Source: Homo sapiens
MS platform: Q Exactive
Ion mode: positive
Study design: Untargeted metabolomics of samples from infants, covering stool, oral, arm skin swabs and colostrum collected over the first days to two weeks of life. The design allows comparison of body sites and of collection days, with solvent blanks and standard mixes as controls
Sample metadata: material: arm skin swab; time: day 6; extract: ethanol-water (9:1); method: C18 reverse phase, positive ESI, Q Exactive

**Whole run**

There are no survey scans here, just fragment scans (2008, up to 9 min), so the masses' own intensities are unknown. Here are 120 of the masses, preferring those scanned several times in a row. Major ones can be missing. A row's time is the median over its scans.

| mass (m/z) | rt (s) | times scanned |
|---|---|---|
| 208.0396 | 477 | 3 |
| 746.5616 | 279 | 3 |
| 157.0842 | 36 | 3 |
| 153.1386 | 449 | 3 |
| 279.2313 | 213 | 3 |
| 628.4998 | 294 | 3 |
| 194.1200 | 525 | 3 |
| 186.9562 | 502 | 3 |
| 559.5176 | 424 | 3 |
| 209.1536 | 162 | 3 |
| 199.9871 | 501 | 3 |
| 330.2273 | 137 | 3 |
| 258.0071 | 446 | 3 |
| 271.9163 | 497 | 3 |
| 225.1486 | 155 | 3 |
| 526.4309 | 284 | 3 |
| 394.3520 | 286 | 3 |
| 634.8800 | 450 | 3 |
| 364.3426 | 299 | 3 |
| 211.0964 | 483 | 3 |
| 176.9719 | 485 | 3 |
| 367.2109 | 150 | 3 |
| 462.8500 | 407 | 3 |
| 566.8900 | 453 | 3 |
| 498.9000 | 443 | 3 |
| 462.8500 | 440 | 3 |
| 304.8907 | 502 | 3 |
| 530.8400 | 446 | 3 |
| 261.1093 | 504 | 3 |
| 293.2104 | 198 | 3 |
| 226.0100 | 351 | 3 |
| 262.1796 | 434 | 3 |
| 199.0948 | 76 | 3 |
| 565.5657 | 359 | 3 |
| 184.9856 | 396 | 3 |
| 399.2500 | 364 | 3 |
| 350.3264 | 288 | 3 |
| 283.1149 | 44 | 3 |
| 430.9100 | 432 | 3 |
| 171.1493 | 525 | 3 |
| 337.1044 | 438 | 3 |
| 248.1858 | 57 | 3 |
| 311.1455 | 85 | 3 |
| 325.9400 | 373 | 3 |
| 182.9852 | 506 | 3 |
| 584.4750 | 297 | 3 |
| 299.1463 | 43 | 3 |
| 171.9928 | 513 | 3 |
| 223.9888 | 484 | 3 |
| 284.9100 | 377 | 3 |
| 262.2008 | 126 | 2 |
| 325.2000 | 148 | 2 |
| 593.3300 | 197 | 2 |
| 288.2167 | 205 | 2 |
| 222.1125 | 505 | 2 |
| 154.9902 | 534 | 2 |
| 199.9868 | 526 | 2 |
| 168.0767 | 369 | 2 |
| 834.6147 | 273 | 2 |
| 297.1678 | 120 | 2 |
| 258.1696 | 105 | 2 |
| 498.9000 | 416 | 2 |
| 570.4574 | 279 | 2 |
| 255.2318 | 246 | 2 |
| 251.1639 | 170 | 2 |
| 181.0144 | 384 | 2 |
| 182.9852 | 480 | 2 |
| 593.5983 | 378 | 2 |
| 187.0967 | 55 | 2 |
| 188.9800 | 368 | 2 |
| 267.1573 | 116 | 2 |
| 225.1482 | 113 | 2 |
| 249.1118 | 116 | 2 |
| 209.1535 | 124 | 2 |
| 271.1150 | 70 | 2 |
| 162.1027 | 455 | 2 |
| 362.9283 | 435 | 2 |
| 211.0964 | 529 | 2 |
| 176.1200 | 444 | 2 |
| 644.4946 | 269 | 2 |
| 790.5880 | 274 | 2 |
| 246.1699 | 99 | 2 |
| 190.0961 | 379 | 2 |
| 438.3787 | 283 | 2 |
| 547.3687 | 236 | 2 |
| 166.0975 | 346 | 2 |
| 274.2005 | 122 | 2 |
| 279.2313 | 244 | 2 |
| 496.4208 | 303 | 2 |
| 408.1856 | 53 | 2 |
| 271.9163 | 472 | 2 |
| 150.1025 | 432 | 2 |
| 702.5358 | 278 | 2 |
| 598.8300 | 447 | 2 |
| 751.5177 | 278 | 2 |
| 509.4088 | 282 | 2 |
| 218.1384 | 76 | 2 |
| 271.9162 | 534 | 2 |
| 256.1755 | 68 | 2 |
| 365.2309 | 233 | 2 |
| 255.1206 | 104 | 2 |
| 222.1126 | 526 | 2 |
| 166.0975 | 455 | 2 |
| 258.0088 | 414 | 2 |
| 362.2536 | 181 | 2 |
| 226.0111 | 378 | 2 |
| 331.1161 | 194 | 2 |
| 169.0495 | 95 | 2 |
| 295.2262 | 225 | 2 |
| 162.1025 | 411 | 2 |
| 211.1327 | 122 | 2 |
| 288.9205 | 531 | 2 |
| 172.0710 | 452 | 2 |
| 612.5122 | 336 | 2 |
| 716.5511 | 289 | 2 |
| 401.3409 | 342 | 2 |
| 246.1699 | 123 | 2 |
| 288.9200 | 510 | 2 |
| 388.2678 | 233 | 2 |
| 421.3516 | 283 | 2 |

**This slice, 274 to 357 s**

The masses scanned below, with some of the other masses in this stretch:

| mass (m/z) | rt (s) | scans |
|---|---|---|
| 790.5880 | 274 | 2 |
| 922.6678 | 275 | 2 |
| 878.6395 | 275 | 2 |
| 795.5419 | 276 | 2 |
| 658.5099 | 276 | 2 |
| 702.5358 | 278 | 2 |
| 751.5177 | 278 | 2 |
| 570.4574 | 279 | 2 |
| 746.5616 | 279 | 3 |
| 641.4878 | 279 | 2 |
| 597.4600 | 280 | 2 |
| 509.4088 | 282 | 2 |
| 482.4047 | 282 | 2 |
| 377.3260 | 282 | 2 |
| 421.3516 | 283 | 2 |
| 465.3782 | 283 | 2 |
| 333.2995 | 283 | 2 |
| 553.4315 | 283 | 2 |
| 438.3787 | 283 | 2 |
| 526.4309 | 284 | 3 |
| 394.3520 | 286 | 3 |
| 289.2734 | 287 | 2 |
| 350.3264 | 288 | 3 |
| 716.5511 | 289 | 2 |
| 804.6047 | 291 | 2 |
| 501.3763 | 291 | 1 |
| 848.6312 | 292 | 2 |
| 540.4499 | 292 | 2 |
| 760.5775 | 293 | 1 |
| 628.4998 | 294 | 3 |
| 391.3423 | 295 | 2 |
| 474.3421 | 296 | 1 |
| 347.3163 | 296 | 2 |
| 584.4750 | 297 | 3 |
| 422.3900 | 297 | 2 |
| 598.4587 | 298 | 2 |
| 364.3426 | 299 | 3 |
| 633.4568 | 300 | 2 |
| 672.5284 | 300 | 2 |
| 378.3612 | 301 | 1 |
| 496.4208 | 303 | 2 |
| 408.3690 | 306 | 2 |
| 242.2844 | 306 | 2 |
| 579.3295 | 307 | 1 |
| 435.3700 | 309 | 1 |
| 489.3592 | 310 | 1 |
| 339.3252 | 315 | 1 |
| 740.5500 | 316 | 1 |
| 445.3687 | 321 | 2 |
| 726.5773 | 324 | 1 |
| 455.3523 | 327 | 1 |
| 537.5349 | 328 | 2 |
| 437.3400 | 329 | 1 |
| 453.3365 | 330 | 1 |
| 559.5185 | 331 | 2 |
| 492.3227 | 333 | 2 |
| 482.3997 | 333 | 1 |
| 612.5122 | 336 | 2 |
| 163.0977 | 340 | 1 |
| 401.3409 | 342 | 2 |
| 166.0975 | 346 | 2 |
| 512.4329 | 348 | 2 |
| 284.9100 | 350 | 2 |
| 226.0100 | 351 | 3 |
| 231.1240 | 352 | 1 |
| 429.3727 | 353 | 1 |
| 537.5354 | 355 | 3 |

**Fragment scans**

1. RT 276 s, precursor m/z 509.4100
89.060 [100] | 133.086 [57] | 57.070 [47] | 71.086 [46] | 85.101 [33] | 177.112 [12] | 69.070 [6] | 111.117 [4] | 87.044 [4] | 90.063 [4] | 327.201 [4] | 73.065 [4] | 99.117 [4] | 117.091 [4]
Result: Small ions: 89.060 C4H9O2+, 85.101 C6H13+, 71.086 C5H11+, 69.070 C5H9+, 57.070 C4H9+. Commonly read as 89.060 (polyethylene glycol unit), though other structures fit. No formula scored well. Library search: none.

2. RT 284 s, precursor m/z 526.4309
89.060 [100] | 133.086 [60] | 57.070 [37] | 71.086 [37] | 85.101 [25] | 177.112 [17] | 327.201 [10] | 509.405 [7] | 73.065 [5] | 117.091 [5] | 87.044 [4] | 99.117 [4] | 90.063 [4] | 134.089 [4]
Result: Assigned product ions: 327.201 C14H31O8+, 85.101 C6H13+, 71.086 C5H11+, 57.070 C4H9+. [M+NH4]+ of C27H56O8; a weak lead is CCCCCCCCCCCCCOCCOCCOCCOCCOCCOCCOCCO or something close to it. Class: Organooxygen compounds.

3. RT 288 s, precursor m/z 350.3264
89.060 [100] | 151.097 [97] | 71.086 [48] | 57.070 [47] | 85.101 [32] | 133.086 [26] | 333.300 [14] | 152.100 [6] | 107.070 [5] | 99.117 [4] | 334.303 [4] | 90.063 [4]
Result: Neutral losses: NH3 to 333.300. [M+NH4]+ of C19H40O4; a weak lead is 2-[2-(2-tridecoxyethoxy)ethoxy]ethanol, CCCCCCCCCCCCCOCCOCCOCCO or something close to it. Class: Organooxygen compounds.

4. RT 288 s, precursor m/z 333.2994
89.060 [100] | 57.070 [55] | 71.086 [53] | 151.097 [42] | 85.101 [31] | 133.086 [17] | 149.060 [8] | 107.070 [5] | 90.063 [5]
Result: Comes out with scan 3, and together they fit one molecule, C19H40O4, as [M+NH4]+ there and [M+H]+ here. [M+H]+ of C19H40O4; a weak lead is 2-[2-(2-tridecoxyethoxy)ethoxy]ethanol, CCCCCCCCCCCCCOCCOCCOCCO or something close to it. Class: Organooxygen compounds.

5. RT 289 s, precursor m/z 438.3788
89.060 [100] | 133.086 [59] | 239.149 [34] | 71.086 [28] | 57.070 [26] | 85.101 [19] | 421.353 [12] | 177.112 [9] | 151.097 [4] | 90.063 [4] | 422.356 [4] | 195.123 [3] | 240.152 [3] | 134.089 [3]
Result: Neutral losses: NH3 to 421.353. Ion C23H52NO6+, likely [M+NH4]+ of C23H48O6; structure open. Class: Organooxygen compounds.

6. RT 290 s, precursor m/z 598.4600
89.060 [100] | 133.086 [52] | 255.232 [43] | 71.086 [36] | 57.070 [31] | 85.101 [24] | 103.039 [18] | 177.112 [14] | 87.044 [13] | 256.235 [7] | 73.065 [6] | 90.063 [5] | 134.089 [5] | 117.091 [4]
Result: Small ions: 103.039 C4H7O3+, 89.060 C4H9O2+, 85.101 C6H13+, 71.086 C5H11+, 57.070 C4H9+. Commonly read as 89.060 (polyethylene glycol unit), though other structures fit. No formula scored well. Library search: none.

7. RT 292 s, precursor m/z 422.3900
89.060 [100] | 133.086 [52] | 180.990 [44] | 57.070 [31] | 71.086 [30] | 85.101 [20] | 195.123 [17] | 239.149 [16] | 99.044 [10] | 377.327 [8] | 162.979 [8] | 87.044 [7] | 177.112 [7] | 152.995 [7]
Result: Small ions: 89.060 C4H9O2+, 87.044 C4H7O2+, 85.101 C6H13+, 71.086 C5H11+, 57.070 C4H9+. Commonly read as 89.060 (polyethylene glycol unit), though other structures fit. No formula scored well. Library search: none.

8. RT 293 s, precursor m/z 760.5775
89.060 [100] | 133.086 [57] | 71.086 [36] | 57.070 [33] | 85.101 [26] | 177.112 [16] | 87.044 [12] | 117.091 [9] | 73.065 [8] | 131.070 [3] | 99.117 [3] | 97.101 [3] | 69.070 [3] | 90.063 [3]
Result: Ion C38H82NO13+, likely [M+NH4]+ of C38H78O13; structure open.

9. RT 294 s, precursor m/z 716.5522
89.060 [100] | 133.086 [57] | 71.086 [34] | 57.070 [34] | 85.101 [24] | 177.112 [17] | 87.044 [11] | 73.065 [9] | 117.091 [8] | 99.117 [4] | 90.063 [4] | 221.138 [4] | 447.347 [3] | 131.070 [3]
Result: [M+NH4]+ of C36H74O12; a weak lead is CCCCCCCCCCCCCCOCCOCCOCCOCCOCCOCCOCCOCCOCCOCCOCCO or something close to it. Class: Organooxygen compounds.

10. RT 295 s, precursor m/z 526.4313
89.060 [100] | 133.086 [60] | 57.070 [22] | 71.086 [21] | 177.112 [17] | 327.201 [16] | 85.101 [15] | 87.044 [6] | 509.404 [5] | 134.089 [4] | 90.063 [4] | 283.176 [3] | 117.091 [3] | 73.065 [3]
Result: Peaks explained: 509.404 C27H57O8+, 327.201 C14H31O8+, 87.044 C4H7O2+, 85.101 C6H13+, 71.086 C5H11+, 57.070 C4H9+. [M+NH4]+ of C27H56O8; a weak lead is CCCCCCCCCCCCCOCCOCCOCCOCCOCCOCCOCCO or something close to it. Class: Organooxygen compounds.

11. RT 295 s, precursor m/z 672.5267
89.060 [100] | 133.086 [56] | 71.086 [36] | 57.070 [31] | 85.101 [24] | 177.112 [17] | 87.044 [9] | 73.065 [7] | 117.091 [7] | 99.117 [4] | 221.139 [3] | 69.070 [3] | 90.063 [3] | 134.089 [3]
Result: [M+NH4]+ of C34H70O11; a weak lead is CCCCCCCCCCCCCCOCCOCCOCCOCCOCCOCCOCCOCCOCCOCCO or something close to it. Class: Organooxygen compounds.

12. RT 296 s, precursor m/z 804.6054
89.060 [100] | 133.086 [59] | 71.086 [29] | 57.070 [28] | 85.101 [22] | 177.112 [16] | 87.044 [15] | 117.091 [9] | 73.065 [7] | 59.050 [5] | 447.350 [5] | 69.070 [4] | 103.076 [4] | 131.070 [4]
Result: Peaks explained: 133.086 C6H13O3+, 89.060 C4H9O2+, 71.086 C5H11+. [M+NH4]+ of C40H82O14; a weak lead is CCCCCCCCCCCCCCOCCOCCOCCOCCOCCOCCOCCOCCOCCOCCOCCOCCOCCO or something close to it. Class: Organooxygen compounds.

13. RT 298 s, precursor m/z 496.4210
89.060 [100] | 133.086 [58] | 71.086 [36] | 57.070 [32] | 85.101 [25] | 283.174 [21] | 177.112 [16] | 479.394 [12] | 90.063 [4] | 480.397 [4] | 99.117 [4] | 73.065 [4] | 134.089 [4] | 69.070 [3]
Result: Neutral losses: NH3 to 479.394. Peaks explained: 479.394 C26H55O7+, 283.174 C12H27O7+, 85.101 C6H13+, 71.086 C5H11+, 57.070 C4H9+. [M+NH4]+ of C26H54O7; a weak lead is 3,6,9,12,15,18-Hexaoxadotriacontan-1-ol, CCCCCCCCCCCCCCOCCOCCOCCOCCOCCOCCO or something close to it. Class: Organooxygen compounds.

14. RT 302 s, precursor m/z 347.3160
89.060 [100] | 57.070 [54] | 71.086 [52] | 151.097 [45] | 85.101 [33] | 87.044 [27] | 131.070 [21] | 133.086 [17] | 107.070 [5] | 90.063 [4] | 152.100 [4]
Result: Assigned ions: 151.097 C6H15O4+, 85.101 C6H13+, 71.086 C5H11+, 57.070 C4H9+. [M+H]+ of C20H42O4; a weak lead is 2-[2-(2-tetradecoxyethoxy)ethoxy]ethanol, CCCCCCCCCCCCCCOCCOCCOCCO or something close to it. Class: Organooxygen compounds.

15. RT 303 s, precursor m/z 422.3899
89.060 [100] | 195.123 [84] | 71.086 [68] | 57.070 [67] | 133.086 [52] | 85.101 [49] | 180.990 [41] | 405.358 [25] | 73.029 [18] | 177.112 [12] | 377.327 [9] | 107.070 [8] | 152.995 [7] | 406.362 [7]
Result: Small ions: 89.060 C4H9O2+, 85.101 C6H13+, 73.029 C3H5O2+, 71.086 C5H11+, 57.070 C4H9+. Commonly read as 89.060 (polyethylene glycol unit), though other structures fit. No formula scored well. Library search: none.

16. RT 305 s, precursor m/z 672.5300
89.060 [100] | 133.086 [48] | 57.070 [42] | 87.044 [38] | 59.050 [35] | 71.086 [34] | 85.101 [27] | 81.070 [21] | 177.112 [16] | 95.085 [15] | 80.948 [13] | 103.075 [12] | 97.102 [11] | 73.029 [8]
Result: Ion formula probably C34H74NO11+. This scan alone may not settle the call.
Candidates for C34H70O11 [M+NH4]+, with the chance of each:
  CCCCCCCCCCCCCCOCCOCCOCCOCCOCCOCCOCCOCCOCCOCCO (27%)
  CCCCCCCCOCCOCCOCCOCCOCCOCCOCCOCCOCCOCCOCCCCCC (5%)
  CCCCCCCOCCOCCOCCOCCOCCOCCOCCOCCOCCOCCOCCCCCCC (3%)
  other (65%)

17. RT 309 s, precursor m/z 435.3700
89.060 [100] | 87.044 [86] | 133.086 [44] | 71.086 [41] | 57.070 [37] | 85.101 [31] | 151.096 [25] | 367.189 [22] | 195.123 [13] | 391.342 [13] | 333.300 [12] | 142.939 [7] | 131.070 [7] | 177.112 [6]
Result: Ion formula probably C24H51O6+.
Candidates for C24H50O6 [M+H]+, with the chance of each:
  CCCCCCCCCCCCCCOCCOCCOCCOCCOCCO (43%)
  other (57%)

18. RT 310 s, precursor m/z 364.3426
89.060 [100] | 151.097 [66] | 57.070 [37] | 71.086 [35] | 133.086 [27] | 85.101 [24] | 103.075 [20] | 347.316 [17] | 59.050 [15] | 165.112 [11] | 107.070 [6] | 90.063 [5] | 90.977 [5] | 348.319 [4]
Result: Comes out with scan 14, and the two masses fit one molecule, C20H42O4, as [M+H]+ there and [M+NH4]+ here. Neutral losses: NH3 to 347.316. [M+NH4]+ of C20H42O4; a weak lead is 2-[2-(2-tetradecoxyethoxy)ethoxy]ethanol, CCCCCCCCCCCCCCOCCOCCOCCO or something close to it. Class: Organooxygen compounds.

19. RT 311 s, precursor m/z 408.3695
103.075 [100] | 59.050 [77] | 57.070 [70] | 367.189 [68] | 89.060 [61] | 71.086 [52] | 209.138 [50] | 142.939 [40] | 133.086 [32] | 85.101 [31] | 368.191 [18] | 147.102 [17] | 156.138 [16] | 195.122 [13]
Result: Ion C22H50NO5+, likely [M+NH4]+ of C22H46O5; structure open.

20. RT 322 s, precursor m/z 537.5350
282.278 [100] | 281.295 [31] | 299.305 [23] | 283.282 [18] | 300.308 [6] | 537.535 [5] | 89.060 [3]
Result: [M+H]+ of C34H68N2O2; a weak lead is N-[2-(hexadecanoylamino)ethyl]hexadecanamide, CCCCCCCCCCCCCCCC(=O)NCCNC(=O)CCCCCCCCCCCCCCC or something close to it. Class: Fatty Acyls.

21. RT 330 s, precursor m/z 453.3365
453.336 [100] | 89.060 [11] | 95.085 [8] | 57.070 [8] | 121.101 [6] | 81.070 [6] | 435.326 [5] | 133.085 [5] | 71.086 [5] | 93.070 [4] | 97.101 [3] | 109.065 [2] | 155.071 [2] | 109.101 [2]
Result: Neutral losses: H2O to 435.326. The ion is C30H45O3+. This scan alone may not settle the call.

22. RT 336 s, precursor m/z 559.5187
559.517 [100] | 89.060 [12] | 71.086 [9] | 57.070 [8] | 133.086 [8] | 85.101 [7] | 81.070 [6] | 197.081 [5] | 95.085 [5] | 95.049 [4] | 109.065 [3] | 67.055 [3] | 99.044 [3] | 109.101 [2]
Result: Ion formula probably C34H68N2NaO2+. This ion alone may not settle the call.

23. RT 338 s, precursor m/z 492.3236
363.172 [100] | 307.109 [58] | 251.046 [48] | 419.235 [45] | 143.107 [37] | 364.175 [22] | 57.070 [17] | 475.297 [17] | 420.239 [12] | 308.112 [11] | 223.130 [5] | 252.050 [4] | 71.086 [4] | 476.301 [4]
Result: Neutral losses: NH3 to 475.297. [M+NH4]+ of C28H43O4P; best candidate, uncertain: bis(2,4-ditert-butylphenyl) hydrogen phosphate, CC(C)(C)c1ccc(OP(=O)(O)Oc2ccc(C(C)(C)C)cc2C(C)(C)C)c(C(C)(C)C)c1. Class: Organic phosphoric acids and derivatives.
Candidates for C28H43O4P [M+NH4]+, with the chance of each:
  bis(2,4-ditert-butylphenyl) hydrogen phosphate, CC(C)(C)c1ccc(OP(=O)(O)Oc2ccc(C(C)(C)C)cc2C(C)(C)C)c(C(C)(C)C)c1 (63%)
  bis(2,6-ditert-butylphenyl) hydrogen phosphate, CC(C)(C)c1cccc(C(C)(C)C)c1OP(=O)(O)Oc1c(C(C)(C)C)cccc1C(C)(C)C (4%)
  bis(3,5-ditert-butylphenyl) hydrogen phosphate, CC(C)(C)c1cc(OP(=O)(O)Oc2cc(C(C)(C)C)cc(C(C)(C)C)c2)cc(C(C)(C)C)c1 (3%)
  other (30%)

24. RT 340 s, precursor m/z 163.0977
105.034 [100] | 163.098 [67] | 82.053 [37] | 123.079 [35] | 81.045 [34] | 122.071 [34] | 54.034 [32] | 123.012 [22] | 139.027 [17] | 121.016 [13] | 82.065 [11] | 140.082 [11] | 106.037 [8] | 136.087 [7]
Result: Assigned product ions: 136.087 C7H10N3+, 122.071 C6H8N3+, 82.065 C5H8N+, 81.045 C4H5N2+, 54.034 C3H4N+. The ion is C8H11N4+.

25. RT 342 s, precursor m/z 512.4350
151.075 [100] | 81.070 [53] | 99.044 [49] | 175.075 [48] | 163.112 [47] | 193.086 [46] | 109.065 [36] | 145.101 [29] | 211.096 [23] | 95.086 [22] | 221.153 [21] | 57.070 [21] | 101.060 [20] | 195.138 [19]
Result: Ion formula probably C30H58NO5+. This scan alone may not settle the call.

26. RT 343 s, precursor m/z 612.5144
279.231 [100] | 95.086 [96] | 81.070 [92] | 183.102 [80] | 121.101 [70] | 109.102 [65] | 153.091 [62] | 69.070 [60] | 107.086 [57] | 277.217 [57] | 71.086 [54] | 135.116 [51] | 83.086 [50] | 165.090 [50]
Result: Assigned product ions: 279.231 C18H31O2+, 95.086 C7H11+. Ion formula probably C36H70NO6+.

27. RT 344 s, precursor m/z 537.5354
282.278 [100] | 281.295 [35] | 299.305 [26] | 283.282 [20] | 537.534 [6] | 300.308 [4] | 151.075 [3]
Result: [M+H]+ of C34H68N2O2; a weak lead is N-[2-(hexadecanoylamino)ethyl]hexadecanamide, CCCCCCCCCCCCCCCC(=O)NCCNC(=O)CCCCCCCCCCCCCCC or something close to it. Class: Fatty Acyls.

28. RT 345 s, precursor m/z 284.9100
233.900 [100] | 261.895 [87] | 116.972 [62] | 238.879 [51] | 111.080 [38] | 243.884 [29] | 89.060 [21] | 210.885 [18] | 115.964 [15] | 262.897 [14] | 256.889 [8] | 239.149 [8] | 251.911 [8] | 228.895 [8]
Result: Reads as inorganic or metal-containing ion.

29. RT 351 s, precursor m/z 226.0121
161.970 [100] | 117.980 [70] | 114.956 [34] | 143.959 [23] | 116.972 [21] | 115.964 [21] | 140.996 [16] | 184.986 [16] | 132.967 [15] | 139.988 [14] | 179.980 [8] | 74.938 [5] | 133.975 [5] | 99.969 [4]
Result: Reads as inorganic or metal-containing ion.

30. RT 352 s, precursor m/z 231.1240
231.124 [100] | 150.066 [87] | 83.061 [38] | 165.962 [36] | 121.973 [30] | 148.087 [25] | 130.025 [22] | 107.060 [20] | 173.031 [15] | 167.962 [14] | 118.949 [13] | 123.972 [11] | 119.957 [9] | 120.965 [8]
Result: Ion C12H15N4O+, likely [M+H]+ of C12H14N4O; structure open. This scan alone may not settle the call.

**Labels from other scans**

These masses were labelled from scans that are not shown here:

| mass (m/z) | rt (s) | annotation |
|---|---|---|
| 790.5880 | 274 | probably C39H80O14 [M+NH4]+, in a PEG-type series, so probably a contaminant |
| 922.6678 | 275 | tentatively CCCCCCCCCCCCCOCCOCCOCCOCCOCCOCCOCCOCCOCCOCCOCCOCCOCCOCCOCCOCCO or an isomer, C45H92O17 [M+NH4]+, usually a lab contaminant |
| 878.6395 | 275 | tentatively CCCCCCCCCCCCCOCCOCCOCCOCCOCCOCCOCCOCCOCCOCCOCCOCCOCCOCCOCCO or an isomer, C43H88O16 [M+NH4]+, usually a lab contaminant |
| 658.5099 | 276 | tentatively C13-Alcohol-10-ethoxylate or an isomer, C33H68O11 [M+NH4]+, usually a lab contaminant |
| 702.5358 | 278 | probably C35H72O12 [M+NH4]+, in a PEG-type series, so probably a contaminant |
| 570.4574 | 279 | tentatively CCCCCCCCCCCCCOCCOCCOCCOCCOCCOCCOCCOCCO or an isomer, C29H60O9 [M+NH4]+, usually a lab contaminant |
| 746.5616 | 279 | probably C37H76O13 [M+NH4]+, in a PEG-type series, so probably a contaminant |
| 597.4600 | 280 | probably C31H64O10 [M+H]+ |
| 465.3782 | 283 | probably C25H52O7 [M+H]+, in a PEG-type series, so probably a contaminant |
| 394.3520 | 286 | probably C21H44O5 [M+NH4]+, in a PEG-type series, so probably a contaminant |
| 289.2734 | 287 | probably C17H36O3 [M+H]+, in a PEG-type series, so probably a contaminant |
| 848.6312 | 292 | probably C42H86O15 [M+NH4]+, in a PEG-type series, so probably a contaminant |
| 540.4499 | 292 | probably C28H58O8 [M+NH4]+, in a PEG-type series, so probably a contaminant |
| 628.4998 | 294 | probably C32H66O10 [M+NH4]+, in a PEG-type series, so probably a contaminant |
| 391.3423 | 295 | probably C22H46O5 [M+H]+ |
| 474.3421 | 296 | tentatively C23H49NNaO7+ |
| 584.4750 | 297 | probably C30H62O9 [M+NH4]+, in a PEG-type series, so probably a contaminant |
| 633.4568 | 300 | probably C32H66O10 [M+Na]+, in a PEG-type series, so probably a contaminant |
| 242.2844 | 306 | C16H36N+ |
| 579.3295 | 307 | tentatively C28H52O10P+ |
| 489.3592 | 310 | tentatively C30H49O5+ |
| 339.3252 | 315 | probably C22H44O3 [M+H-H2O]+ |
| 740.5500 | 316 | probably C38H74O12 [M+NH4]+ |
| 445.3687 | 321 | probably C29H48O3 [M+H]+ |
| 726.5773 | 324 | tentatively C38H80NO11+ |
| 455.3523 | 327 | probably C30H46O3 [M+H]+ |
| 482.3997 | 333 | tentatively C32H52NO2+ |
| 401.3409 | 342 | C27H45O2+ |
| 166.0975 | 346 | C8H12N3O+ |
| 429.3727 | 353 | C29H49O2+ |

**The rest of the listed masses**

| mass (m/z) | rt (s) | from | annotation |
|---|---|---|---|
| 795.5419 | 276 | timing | probably [M+Na]+ of the molecule that gives 790.5880 (C39H80O14), in a PEG-type series, so probably a contaminant |
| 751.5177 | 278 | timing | probably [M+Na]+ of the molecule that gives 746.5616 (C37H76O13), in a PEG-type series, so probably a contaminant |
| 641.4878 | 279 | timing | probably [M+H]+ of the molecule that gives 658.5099 (tentatively C13-Alcohol-10-ethoxylate or an isomer), usually a lab contaminant |
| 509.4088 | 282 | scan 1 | unknown |
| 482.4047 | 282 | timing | probably [M+NH4]+ of the molecule that gives 465.3782 (C25H52O7), in a PEG-type series, so probably a contaminant |
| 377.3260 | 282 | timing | probably [M+H]+ of the molecule that gives 394.3520 (C21H44O5), in a PEG-type series, so probably a contaminant |
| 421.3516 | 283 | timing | probably [M+H]+ of the molecule that gives 438.3787 (C23H48O6), in a PEG-type series, so probably a contaminant |
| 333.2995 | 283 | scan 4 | tentatively 2-[2-(2-tridecoxyethoxy)ethoxy]ethanol or an isomer, C19H40O4 [M+H]+, usually a lab contaminant |
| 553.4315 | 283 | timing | probably [M+H]+ of the molecule that gives 570.4574 (tentatively CCCCCCCCCCCCCOCCOCCOCCOCCOCCOCCOCCOCCO or an isomer), usually a lab contaminant |
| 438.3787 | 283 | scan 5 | probably C23H48O6 [M+NH4]+, in a PEG-type series, so probably a contaminant |
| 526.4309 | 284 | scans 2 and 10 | tentatively CCCCCCCCCCCCCOCCOCCOCCOCCOCCOCCOCCO or an isomer, C27H56O8 [M+NH4]+, usually a lab contaminant |
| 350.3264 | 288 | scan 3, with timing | probably [M+NH4]+ of the molecule that gives 333.2995 (tentatively 2-[2-(2-tridecoxyethoxy)ethoxy]ethanol or an isomer), usually a lab contaminant |
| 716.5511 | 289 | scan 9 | tentatively CCCCCCCCCCCCCCOCCOCCOCCOCCOCCOCCOCCOCCOCCOCCOCCO or an isomer, C36H74O12 [M+NH4]+, usually a lab contaminant |
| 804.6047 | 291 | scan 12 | tentatively CCCCCCCCCCCCCCOCCOCCOCCOCCOCCOCCOCCOCCOCCOCCOCCOCCOCCO or an isomer, C40H82O14 [M+NH4]+, usually a lab contaminant |
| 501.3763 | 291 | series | likely a PEG-type polymer or detergent, one of a series 44.026 Da apart in neutral mass |
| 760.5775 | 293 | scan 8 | probably C38H78O13 [M+NH4]+, in a PEG-type series, so probably a contaminant |
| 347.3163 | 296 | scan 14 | tentatively 2-[2-(2-tetradecoxyethoxy)ethoxy]ethanol or an isomer, C20H42O4 [M+H]+, usually a lab contaminant |
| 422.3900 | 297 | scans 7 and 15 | unknown |
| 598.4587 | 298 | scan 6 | unknown |
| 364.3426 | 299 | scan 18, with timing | probably [M+NH4]+ of the molecule that gives 347.3163 (tentatively 2-[2-(2-tetradecoxyethoxy)ethoxy]ethanol or an isomer), usually a lab contaminant |
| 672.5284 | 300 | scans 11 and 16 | tentatively CCCCCCCCCCCCCCOCCOCCOCCOCCOCCOCCOCCOCCOCCOCCO or an isomer, C34H70O11 [M+NH4]+, usually a lab contaminant |
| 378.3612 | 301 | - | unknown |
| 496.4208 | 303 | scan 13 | tentatively 3,6,9,12,15,18-Hexaoxadotriacontan-1-ol or an isomer, C26H54O7 [M+NH4]+, usually a lab contaminant |
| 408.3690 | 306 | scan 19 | probably C22H46O5 [M+NH4]+, in a PEG-type series, so probably a contaminant |
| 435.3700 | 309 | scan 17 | tentatively C24H51O6+ |
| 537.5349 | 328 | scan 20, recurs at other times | tentatively N-[2-(hexadecanoylamino)ethyl]hexadecanamide or an isomer, C34H68N2O2 [M+H]+, usually a lab contaminant (perhaps background, or a peak's tail) |
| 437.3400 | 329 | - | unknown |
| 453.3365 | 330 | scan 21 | probably C30H45O3+ |
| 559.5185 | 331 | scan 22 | tentatively C34H68N2NaO2+ |
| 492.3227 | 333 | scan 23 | tentatively bis(2,4-ditert-butylphenyl) hydrogen phosphate, C28H43O4P [M+NH4]+, usually a lab contaminant |
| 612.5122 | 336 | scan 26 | tentatively C36H70NO6+ |
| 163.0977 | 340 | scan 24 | C8H11N4+ |
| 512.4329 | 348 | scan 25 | tentatively C30H58NO5+ |
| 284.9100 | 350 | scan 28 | probably an inorganic or metal-containing ion |
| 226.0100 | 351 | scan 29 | probably an inorganic or metal-containing ion |
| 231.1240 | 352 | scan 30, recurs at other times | probably C12H14N4O [M+H]+ (perhaps background, or a peak's tail) |
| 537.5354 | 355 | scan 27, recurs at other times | tentatively N-[2-(hexadecanoylamino)ethyl]hexadecanamide or an isomer, C34H68N2O2 [M+H]+, usually a lab contaminant (perhaps background, or a peak's tail) |

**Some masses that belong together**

- At 274 s, 2 masses probably come from one molecule, C39H80O14, in a PEG-type series, so probably a contaminant: 790.5880 [M+NH4]+ and 795.5419 [M+Na]+.
- At 276 s, 2 masses probably come from one molecule, tentatively C13-Alcohol-10-ethoxylate or an isomer (C33H68O11), usually a lab contaminant: 658.5099 [M+NH4]+ and 641.4878 [M+H]+.
- At 279 s, 2 masses probably come from one molecule, tentatively CCCCCCCCCCCCCOCCOCCOCCOCCOCCOCCOCCOCCO or an isomer (C29H60O9), usually a lab contaminant: 570.4574 [M+NH4]+ and 553.4315 [M+H]+.
- At 279 s, 2 masses probably come from one molecule, C37H76O13, in a PEG-type series, so probably a contaminant: 746.5616 [M+NH4]+ and 751.5177 [M+Na]+.
- At 283 s, 2 masses probably come from one molecule, C25H52O7, in a PEG-type series, so probably a contaminant: 465.3782 [M+H]+ and 482.4047 [M+NH4]+.
- At 283 s, 2 masses probably come from one molecule, tentatively 2-[2-(2-tridecoxyethoxy)ethoxy]ethanol or an isomer (C19H40O4), usually a lab contaminant: 333.2995 [M+H]+ and 350.3264 [M+NH4]+.
- At 283 s, 2 masses probably come from one molecule, C23H48O6, in a PEG-type series, so probably a contaminant: 438.3787 [M+NH4]+ and 421.3516 [M+H]+.
- At 286 s, 2 masses probably come from one molecule, C21H44O5, in a PEG-type series, so probably a contaminant: 394.3520 [M+NH4]+ and 377.3260 [M+H]+.
- At 296 s, 2 masses probably come from one molecule, tentatively 2-[2-(2-tetradecoxyethoxy)ethoxy]ethanol or an isomer (C20H42O4), usually a lab contaminant: 347.3163 [M+H]+ and 364.3426 [M+NH4]+.